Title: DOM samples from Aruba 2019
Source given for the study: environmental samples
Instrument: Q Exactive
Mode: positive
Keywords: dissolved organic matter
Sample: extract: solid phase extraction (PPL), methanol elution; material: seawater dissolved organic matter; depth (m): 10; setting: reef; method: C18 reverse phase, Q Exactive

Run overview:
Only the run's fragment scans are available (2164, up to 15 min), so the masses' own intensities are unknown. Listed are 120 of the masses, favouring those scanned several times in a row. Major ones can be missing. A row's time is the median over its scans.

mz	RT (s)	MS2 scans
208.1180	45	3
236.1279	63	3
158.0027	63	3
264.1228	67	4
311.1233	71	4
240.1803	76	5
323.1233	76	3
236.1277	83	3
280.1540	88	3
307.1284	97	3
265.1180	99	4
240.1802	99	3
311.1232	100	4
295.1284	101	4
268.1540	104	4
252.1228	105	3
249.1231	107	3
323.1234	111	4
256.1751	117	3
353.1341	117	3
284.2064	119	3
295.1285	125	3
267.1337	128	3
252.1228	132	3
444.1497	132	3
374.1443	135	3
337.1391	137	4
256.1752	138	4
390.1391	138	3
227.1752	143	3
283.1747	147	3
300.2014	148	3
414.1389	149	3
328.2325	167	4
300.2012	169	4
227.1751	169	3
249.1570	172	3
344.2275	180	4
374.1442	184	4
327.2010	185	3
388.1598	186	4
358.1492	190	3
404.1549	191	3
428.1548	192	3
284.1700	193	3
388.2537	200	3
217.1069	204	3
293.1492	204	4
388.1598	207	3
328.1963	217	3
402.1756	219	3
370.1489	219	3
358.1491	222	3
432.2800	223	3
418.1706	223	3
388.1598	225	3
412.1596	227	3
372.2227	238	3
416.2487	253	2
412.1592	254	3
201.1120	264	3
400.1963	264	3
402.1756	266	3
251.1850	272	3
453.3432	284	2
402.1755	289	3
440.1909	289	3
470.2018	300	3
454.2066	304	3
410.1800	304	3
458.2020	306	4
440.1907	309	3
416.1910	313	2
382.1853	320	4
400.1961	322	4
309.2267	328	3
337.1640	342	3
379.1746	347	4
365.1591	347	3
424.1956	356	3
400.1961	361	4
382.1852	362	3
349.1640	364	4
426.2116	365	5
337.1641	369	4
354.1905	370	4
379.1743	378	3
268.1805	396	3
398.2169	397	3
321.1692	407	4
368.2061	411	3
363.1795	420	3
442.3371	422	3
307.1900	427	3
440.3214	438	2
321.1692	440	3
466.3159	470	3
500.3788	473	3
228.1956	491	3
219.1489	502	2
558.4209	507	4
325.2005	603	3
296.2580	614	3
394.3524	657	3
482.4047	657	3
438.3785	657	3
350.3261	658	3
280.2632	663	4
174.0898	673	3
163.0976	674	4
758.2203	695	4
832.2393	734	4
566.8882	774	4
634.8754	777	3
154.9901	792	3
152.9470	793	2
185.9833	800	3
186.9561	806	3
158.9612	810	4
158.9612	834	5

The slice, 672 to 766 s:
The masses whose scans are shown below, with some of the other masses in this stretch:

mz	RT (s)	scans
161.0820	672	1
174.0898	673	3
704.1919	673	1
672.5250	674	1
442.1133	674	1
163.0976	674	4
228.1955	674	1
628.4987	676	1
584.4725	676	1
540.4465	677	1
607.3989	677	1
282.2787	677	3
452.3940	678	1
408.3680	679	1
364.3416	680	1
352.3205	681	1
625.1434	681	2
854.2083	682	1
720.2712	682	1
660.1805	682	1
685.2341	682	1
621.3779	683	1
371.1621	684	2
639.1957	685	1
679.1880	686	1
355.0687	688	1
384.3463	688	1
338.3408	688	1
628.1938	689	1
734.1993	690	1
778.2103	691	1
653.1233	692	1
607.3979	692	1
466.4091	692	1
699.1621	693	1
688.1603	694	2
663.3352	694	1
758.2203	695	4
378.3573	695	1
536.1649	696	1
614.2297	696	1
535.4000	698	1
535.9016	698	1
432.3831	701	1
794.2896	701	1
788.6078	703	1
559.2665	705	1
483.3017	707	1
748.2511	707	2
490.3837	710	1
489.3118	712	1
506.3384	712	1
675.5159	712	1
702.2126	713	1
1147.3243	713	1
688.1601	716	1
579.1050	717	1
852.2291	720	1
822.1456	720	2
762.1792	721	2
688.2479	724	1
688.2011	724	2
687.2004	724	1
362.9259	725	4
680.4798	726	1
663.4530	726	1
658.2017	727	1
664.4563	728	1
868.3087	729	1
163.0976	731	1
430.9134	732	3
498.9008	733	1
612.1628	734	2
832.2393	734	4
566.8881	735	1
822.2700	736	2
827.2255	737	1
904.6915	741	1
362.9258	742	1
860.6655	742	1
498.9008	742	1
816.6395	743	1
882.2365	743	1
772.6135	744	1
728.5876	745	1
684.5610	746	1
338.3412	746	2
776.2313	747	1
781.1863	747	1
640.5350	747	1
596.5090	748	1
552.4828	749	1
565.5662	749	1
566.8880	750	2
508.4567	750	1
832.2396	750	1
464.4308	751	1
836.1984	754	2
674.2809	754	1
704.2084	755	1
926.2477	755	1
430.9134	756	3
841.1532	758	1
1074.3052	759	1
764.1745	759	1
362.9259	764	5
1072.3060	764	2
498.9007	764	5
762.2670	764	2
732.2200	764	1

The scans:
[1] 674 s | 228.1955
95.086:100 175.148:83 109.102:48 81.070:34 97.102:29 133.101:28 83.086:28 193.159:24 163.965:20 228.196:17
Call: Ion formula C13H26NO2+; adduct and structure open. Confidence 1.00. Class: Fatty Acyls.
Peaks: 228.196 precursor; 193.159 C13H21O+ (loss of H2O + NH3); 175.148 C13H19+ (loss of 2 H2O + NH3); 133.101 C10H13+; 109.102 C8H13+; 97.102 C7H13+; 95.086 C7H11+; 83.086 C6H11+; 81.070 C6H9+

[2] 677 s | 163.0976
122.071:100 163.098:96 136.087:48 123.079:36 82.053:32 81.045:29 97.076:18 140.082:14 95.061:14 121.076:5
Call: Ion formula C8H11N4+; adduct and structure open. Confidence 1.00.
Peaks: 163.098 precursor; 136.087 C7H10N3+ (loss of HCN); 123.079 C6H9N3+•; 122.071 C6H8N3+ (loss of C2H3N); 121.076 C7H9N2+ (loss of CH2N2); 97.076 C5H9N2+ (loss of C3H2N2); 95.061 C5H7N2+ (loss of C3H4N2); 81.045 C4H5N2+ (loss of C4H6N2)

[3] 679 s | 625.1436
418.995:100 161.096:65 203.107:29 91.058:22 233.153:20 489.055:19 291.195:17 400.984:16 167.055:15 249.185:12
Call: Low-mass fragments fit 161.096 C11H13O+. Formula: undetermined. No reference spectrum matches.

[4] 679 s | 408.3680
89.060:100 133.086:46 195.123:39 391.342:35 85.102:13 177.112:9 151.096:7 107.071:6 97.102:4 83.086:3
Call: [M+NH4]+ of C22H46O5; a weak lead is 2-[2-[2-(2-tetradecoxyethoxy)ethoxy]ethoxy]ethanol, CCCCCCCCCCCCCCOCCOCCOCCOCCO or something close to it. Confidence 0.69. Class: Organooxygen compounds.
Peaks: 391.342 C22H47O5+ (loss of NH3); 195.123 C8H19O5+; 151.096 C6H15O4+; 107.071 C4H11O3+; 85.102 C6H13+

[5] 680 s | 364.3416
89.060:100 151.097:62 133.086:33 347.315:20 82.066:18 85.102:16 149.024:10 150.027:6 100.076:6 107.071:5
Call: [M+NH4]+ of C20H42O4; a weak lead is 2-[2-(2-tetradecoxyethoxy)ethoxy]ethanol, CCCCCCCCCCCCCCOCCOCCOCCO or something close to it. Confidence 0.60. Class: Organooxygen compounds.
Peaks: 347.315 C20H43O4+ (loss of NH3); 151.097 C6H15O4+; 107.071 C4H11O3+; 85.102 C6H13+

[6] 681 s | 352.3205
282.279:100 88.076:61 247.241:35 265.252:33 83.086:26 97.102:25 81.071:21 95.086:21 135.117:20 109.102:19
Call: Likely formula C22H41NO2 ([M+H]+, ion C22H42NO2+). Confidence 0.78.
Possible structures for C22H41NO2 [M+H]+ (probability): 0.21 N-butanoyloctadec-9-enamide, CCCCCCCCC=CCCCCCCCC(=O)NC(=O)CCC; 0.04 N-(2-methylprop-2-enoyl)octadecanamide, C=C(C)C(=O)NC(=O)CCCCCCCCCCCCCCCCC; 0.75 not listed
Peaks: 282.279 C18H36NO+ (loss of C4H6O); 265.252 C18H33O+ (loss of C4H9NO); 247.241 C18H31+; 135.117 C10H15+; 109.102 C8H13+; 97.102 C7H13+; 95.086 C7H11+; 88.076 C4H10NO+; 83.086 C6H11+; 81.071 C6H9+

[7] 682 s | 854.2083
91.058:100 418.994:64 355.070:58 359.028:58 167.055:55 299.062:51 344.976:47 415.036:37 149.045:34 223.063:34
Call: Reads as siloxane background ion. Confidence 0.95.

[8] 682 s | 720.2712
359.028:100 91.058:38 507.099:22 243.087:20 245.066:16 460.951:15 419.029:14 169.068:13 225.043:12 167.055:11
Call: Reads as siloxane background ion. Confidence 0.95.

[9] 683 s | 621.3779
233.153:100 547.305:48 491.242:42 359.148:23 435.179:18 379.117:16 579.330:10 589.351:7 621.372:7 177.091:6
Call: Likely formula C38H52O7 ([M+H]+, ion C38H53O7+). Confidence 0.72.
Peaks: 621.372 precursor; 547.305 C34H43O6+ (loss of C4H10O); 379.117 C22H19O6+; 359.148 C20H23O6+; 233.153 C15H21O2+; 177.091 C11H13O2+

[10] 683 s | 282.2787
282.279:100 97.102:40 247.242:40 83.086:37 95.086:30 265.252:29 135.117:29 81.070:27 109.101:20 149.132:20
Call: Ion formula C18H36NO+; adduct and structure open. Confidence 1.00. Class: Fatty Acyls.
Peaks: 282.279 precursor; 265.252 C18H33O+ (loss of NH3); 247.242 C18H31+ (loss of H2O + NH3); 149.132 C11H17+; 135.117 C10H15+; 109.101 C8H13+; 97.102 C7H13+; 95.086 C7H11+; 83.086 C6H11+; 81.070 C6H9+

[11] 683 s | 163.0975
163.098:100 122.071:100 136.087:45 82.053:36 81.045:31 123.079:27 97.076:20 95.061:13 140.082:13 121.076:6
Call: Ion formula C8H11N4+; adduct and structure open. Confidence 1.00.
Peaks: 163.098 precursor; 136.087 C7H10N3+ (loss of HCN); 123.079 C6H9N3+•; 122.071 C6H8N3+ (loss of C2H3N); 121.076 C7H9N2+ (loss of CH2N2); 97.076 C5H9N2+ (loss of C3H2N2); 95.061 C5H7N2+ (loss of C3H4N2); 81.045 C4H5N2+ (loss of C4H6N2)

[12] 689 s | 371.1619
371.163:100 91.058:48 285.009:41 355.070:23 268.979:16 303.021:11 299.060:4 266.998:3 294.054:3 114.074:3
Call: Reads as siloxane background ion. Confidence 0.95.

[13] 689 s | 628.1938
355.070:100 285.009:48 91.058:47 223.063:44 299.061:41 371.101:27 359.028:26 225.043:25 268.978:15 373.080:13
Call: Reads as siloxane background ion. Confidence 0.95.

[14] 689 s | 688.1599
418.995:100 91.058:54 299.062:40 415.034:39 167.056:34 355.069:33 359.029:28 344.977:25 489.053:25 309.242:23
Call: Reads as siloxane background ion. Confidence 0.95.

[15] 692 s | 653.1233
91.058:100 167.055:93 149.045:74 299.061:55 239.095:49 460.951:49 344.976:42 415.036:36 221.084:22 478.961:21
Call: Reads as siloxane background ion. Confidence 0.95.

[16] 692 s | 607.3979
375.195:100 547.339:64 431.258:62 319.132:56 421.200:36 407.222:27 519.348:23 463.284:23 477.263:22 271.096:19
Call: Likely formula C38H54O6 ([M+H]+, ion C38H55O6+). Confidence 0.88.
Peaks: 519.348 C34H47O4+ (loss of C4H8O2); 477.263 C30H37O5+; 463.284 C30H39O4+; 431.258 C29H35O3+; 407.222 C26H31O4+; 375.195 C25H27O3+; 271.096 C16H15O4+

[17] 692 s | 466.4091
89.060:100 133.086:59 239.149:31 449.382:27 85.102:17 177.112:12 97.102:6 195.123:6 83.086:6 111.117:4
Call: [M+NH4]+ of C25H52O6; a weak lead is CCCCCCCCCCCCCCCOCCOCCOCCOCCOCCO or something close to it. Confidence 0.53. Class: Organooxygen compounds.
Peaks: 239.149 C10H23O6+; 195.123 C8H19O5+; 111.117 C8H15+; 97.102 C7H13+; 85.102 C6H13+; 83.086 C6H11+

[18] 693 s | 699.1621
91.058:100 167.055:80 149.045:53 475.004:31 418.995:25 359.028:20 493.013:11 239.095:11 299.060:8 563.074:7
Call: Reads as siloxane background ion. Confidence 0.95.

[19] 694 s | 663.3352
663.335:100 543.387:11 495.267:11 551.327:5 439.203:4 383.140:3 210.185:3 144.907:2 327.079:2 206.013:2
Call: Tentative composition C31H47N6O10+. The call may need more than this one scan.

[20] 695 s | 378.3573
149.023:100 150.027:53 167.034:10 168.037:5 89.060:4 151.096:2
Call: Ion formula C21H48NO4+; adduct and structure open. This scan alone may not settle the call.

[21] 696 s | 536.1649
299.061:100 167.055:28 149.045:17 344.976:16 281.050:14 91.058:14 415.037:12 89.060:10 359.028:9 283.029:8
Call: Low-mass fragments fit 149.045 C5H9O5+, 89.060 C4H9O2+. Formula: undetermined. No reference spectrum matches.

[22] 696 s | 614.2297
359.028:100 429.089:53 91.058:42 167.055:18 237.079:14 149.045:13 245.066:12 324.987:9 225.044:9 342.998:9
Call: Reads as siloxane background ion. Confidence 0.95.

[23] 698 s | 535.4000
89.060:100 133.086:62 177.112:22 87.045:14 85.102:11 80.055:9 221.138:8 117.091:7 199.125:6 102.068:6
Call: Reads as siloxane background ion. This scan alone may not settle the call. Confidence 0.93.

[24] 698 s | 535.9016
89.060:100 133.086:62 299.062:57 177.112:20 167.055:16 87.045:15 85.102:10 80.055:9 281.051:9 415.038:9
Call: Reads as siloxane background ion. This scan alone may not settle the call. Confidence 0.93.

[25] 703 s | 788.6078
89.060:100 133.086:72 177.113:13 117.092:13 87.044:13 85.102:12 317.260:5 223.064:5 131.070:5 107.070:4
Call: [M+NH4]+ of C40H82O13; a weak lead is CCCCCCCCCCCCCCCCOCCOCCOCCOCCOCCOCCOCCOCCOCCOCCOCCOCCO or something close to it. Confidence 0.52. Class: Organooxygen compounds.
Possible structures for C40H82O13 [M+NH4]+ (probability): 0.38 CCCCCCCCCCCCCCCCOCCOCCOCCOCCOCCOCCOCCOCCOCCOCCOCCOCCO; 0.05 CCCCCCCCC(CCCCCC)COCCOCCOCCOCCOCCOCCOCCOCCOCCOCCOCCOCCO; 0.04 CCCCCCCCCCCCC(CC)COCCOCCOCCOCCOCCOCCOCCOCCOCCOCCOCCOCCO; 0.53 not listed
Peaks: 177.113 C8H17O4+; 133.086 C6H13O3+; 131.070 C6H11O3+; 117.092 C6H13O2+; 107.070 C4H11O3+; 89.060 C4H9O2+; 87.044 C4H7O2+; 85.102 C6H13+

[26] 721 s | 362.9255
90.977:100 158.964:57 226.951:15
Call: Reads as salt cluster ion. Confidence 0.94.

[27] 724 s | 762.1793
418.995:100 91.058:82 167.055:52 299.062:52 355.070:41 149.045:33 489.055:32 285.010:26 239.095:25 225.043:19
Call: Reads as siloxane background ion. Confidence 0.95.

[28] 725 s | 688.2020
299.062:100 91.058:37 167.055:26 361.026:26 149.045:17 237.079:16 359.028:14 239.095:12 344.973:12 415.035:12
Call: Low-mass fragments fit 149.045 C5H9O5+. Formula: undetermined. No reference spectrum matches.

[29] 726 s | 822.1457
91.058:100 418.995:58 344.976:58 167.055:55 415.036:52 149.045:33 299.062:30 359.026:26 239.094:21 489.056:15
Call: Reads as siloxane background ion. This scan alone may not settle the call. Confidence 0.93.

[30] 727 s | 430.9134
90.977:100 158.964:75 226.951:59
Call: Reads as salt cluster ion. Confidence 0.84.

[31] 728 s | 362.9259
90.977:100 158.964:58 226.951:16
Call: Reads as salt cluster ion. Confidence 0.94.

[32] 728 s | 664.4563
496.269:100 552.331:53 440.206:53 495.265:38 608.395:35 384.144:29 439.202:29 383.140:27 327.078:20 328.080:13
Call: Tentative composition C42H64O4P+. What was isolated is the M+1 isotope of that ion.

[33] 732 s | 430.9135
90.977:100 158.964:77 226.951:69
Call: Reads as salt cluster ion. Confidence 0.84.

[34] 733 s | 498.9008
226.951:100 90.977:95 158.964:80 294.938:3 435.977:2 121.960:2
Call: Reads as salt cluster ion. Confidence 0.96.

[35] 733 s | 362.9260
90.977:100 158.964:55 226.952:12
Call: Reads as salt cluster ion. Confidence 0.94.

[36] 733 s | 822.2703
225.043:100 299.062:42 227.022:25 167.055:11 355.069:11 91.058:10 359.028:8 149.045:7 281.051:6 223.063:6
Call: Reads as siloxane background ion. Confidence 0.95.

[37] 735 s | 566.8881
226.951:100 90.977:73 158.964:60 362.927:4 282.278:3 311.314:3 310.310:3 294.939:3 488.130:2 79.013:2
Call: Reads as salt cluster ion. Confidence 0.80.

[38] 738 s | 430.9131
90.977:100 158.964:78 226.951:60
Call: Reads as salt cluster ion. Confidence 0.84.

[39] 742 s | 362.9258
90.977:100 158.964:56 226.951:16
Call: Reads as salt cluster ion. Confidence 0.94.

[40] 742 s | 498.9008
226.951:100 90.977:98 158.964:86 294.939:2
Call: Reads as salt cluster ion. Confidence 0.96.

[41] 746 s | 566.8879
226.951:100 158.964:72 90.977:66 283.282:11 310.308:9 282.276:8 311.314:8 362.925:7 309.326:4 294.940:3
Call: Reads as salt cluster ion. Confidence 0.80.

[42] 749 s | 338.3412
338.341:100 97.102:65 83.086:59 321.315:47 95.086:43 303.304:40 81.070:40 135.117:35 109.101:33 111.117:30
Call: Likely formula C22H43NO ([M+H]+, ion C22H44NO+). Confidence 0.98. Class: Fatty Acyls.
Peaks: 338.341 precursor; 321.315 C22H41O+ (loss of NH3); 135.117 C10H15+; 111.117 C8H15+; 109.101 C8H13+; 97.102 C7H13+; 95.086 C7H11+; 83.086 C6H11+; 81.070 C6H9+

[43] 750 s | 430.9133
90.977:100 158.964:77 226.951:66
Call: Reads as salt cluster ion. Confidence 0.84.

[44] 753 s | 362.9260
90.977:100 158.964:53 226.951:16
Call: Reads as salt cluster ion. Confidence 0.94.

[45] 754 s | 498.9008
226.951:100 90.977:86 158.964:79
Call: Reads as salt cluster ion. Confidence 0.96.

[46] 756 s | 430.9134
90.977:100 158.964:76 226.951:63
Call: Reads as salt cluster ion. Confidence 0.84.

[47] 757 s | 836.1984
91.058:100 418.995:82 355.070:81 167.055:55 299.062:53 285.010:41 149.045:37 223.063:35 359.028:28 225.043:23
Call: Reads as siloxane background ion. Confidence 0.95.

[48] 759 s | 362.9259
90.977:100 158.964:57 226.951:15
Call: Reads as salt cluster ion. Confidence 0.94.

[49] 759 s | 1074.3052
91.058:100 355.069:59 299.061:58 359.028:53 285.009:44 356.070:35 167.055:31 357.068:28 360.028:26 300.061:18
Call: Reads as siloxane background ion. Confidence 0.95.

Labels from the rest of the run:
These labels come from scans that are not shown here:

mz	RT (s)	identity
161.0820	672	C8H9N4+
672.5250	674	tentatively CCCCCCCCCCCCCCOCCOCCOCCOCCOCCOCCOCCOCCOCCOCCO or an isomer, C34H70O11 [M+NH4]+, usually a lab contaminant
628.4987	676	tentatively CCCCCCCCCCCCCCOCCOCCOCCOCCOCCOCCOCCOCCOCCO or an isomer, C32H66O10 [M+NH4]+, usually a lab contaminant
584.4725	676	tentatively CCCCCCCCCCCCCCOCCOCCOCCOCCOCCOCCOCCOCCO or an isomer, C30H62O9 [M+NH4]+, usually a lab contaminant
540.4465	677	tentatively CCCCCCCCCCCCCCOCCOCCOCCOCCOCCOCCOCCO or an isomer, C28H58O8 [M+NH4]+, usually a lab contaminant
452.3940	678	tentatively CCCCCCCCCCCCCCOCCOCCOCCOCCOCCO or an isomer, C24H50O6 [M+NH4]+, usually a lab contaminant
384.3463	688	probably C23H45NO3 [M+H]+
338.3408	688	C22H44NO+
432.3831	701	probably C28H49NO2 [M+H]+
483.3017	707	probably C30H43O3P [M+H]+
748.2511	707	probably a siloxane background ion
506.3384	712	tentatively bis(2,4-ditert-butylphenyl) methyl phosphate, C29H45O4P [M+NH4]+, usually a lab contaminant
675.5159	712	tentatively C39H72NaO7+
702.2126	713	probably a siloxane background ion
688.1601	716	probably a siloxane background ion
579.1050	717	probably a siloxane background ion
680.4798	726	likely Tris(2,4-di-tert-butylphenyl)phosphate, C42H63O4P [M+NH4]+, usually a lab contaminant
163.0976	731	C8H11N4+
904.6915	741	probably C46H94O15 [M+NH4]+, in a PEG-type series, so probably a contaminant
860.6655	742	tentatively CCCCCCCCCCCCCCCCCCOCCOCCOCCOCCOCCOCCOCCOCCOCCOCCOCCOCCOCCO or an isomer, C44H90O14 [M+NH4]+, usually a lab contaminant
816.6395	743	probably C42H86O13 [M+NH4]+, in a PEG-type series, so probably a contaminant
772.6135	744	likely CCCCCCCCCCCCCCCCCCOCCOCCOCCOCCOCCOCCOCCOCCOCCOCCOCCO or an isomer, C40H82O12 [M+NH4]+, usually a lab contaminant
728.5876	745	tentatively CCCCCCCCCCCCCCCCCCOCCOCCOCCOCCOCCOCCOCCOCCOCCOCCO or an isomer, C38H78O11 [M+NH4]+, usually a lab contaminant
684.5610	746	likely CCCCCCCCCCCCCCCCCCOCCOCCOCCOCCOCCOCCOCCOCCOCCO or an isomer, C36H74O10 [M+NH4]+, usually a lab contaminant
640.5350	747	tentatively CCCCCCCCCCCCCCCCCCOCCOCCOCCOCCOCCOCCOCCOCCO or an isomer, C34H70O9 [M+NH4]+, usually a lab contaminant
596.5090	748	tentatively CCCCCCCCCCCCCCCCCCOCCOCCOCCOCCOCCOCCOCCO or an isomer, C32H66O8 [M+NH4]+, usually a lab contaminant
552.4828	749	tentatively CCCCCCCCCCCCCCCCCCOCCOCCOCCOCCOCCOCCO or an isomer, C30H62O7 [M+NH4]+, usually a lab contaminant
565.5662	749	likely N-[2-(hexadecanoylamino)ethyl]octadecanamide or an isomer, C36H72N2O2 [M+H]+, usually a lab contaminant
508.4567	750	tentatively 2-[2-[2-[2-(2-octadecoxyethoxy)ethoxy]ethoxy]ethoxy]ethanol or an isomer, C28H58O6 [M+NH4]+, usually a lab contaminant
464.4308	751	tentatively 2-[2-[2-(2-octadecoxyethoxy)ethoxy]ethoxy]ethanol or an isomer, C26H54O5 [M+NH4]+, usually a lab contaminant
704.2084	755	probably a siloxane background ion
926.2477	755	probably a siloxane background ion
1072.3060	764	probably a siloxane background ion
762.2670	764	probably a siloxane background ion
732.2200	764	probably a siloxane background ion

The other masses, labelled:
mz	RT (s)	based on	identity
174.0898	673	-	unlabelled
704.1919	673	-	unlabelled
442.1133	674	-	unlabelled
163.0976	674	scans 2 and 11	C8H11N4+
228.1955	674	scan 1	C13H26NO2+
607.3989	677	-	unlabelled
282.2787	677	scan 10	C18H36NO+
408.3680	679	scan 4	tentatively 2-[2-[2-(2-tetradecoxyethoxy)ethoxy]ethoxy]ethanol or an isomer, C22H46O5 [M+NH4]+, usually a lab contaminant
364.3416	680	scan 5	tentatively 2-[2-(2-tetradecoxyethoxy)ethoxy]ethanol or an isomer, C20H42O4 [M+NH4]+, usually a lab contaminant
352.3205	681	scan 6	probably C22H41NO2 [M+H]+
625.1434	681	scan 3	unlabelled
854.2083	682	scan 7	probably a siloxane background ion
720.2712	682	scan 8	probably a siloxane background ion
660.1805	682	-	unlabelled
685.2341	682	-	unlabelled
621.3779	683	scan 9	probably C38H52O7 [M+H]+
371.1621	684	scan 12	probably a siloxane background ion
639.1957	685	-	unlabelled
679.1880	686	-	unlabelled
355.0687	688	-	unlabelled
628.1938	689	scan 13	probably a siloxane background ion
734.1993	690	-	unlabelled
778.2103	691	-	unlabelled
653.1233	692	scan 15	probably a siloxane background ion
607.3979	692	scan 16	probably C38H54O6 [M+H]+
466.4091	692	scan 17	tentatively CCCCCCCCCCCCCCCOCCOCCOCCOCCOCCO or an isomer, C25H52O6 [M+NH4]+, usually a lab contaminant
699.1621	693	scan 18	probably a siloxane background ion
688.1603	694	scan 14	probably a siloxane background ion
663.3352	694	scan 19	tentatively C31H47N6O10+
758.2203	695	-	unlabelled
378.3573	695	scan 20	probably C21H48NO4+
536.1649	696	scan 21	unlabelled
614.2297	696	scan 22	probably a siloxane background ion
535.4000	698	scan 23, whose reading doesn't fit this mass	unlabelled
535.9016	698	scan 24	probably a siloxane background ion
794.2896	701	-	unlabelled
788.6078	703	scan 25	tentatively CCCCCCCCCCCCCCCCOCCOCCOCCOCCOCCOCCOCCOCCOCCOCCOCCOCCO or an isomer, C40H82O13 [M+NH4]+, usually a lab contaminant
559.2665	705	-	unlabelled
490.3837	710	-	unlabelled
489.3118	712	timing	probably [M+H]+ of the molecule that gives 506.3384 (tentatively bis(2,4-ditert-butylphenyl) methyl phosphate), usually a lab contaminant
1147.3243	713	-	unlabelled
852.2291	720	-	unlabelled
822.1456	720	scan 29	probably a siloxane background ion
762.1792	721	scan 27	probably a siloxane background ion
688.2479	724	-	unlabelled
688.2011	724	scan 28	unlabelled
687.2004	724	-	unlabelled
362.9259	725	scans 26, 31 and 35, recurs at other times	probably a salt cluster ion (perhaps background, or a peak's tail)
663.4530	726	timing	probably [M+H]+ of the molecule that gives 680.4798 (likely Tris(2,4-di-tert-butylphenyl)phosphate), usually a lab contaminant
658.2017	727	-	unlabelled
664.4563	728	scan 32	perhaps an isotope peak of C42H64O4P+
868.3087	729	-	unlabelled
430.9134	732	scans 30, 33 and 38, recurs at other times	probably a salt cluster ion (perhaps background, or a peak's tail)
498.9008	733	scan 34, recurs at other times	probably a salt cluster ion (perhaps background, or a peak's tail)
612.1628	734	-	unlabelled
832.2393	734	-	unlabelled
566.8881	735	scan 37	probably a salt cluster ion
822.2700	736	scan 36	probably a siloxane background ion
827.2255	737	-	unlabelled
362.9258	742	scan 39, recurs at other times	probably a salt cluster ion (perhaps background, or a peak's tail)
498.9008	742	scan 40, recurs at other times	probably a salt cluster ion (perhaps background, or a peak's tail)
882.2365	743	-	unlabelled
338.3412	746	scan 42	probably C22H43NO [M+H]+
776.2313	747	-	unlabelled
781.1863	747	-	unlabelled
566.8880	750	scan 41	probably a salt cluster ion
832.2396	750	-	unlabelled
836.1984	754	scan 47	probably a siloxane background ion
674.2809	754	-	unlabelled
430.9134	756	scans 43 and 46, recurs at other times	probably a salt cluster ion (perhaps background, or a peak's tail)
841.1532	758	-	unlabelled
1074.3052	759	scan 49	probably a siloxane background ion
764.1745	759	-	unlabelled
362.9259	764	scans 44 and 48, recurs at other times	probably a salt cluster ion (perhaps background, or a peak's tail)
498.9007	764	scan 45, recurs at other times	probably a salt cluster ion (perhaps background, or a peak's tail)

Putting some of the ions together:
- At 712 s, 2 masses probably come from one molecule, tentatively bis(2,4-ditert-butylphenyl) methyl phosphate (C29H45O4P), usually a lab contaminant: 506.3384 [M+NH4]+ and 489.3118 [M+H]+.
- At 726 s, 2 masses probably come from one molecule, likely Tris(2,4-di-tert-butylphenyl)phosphate (C42H63O4P), usually a lab contaminant: 680.4798 [M+NH4]+ and 663.4530 [M+H]+.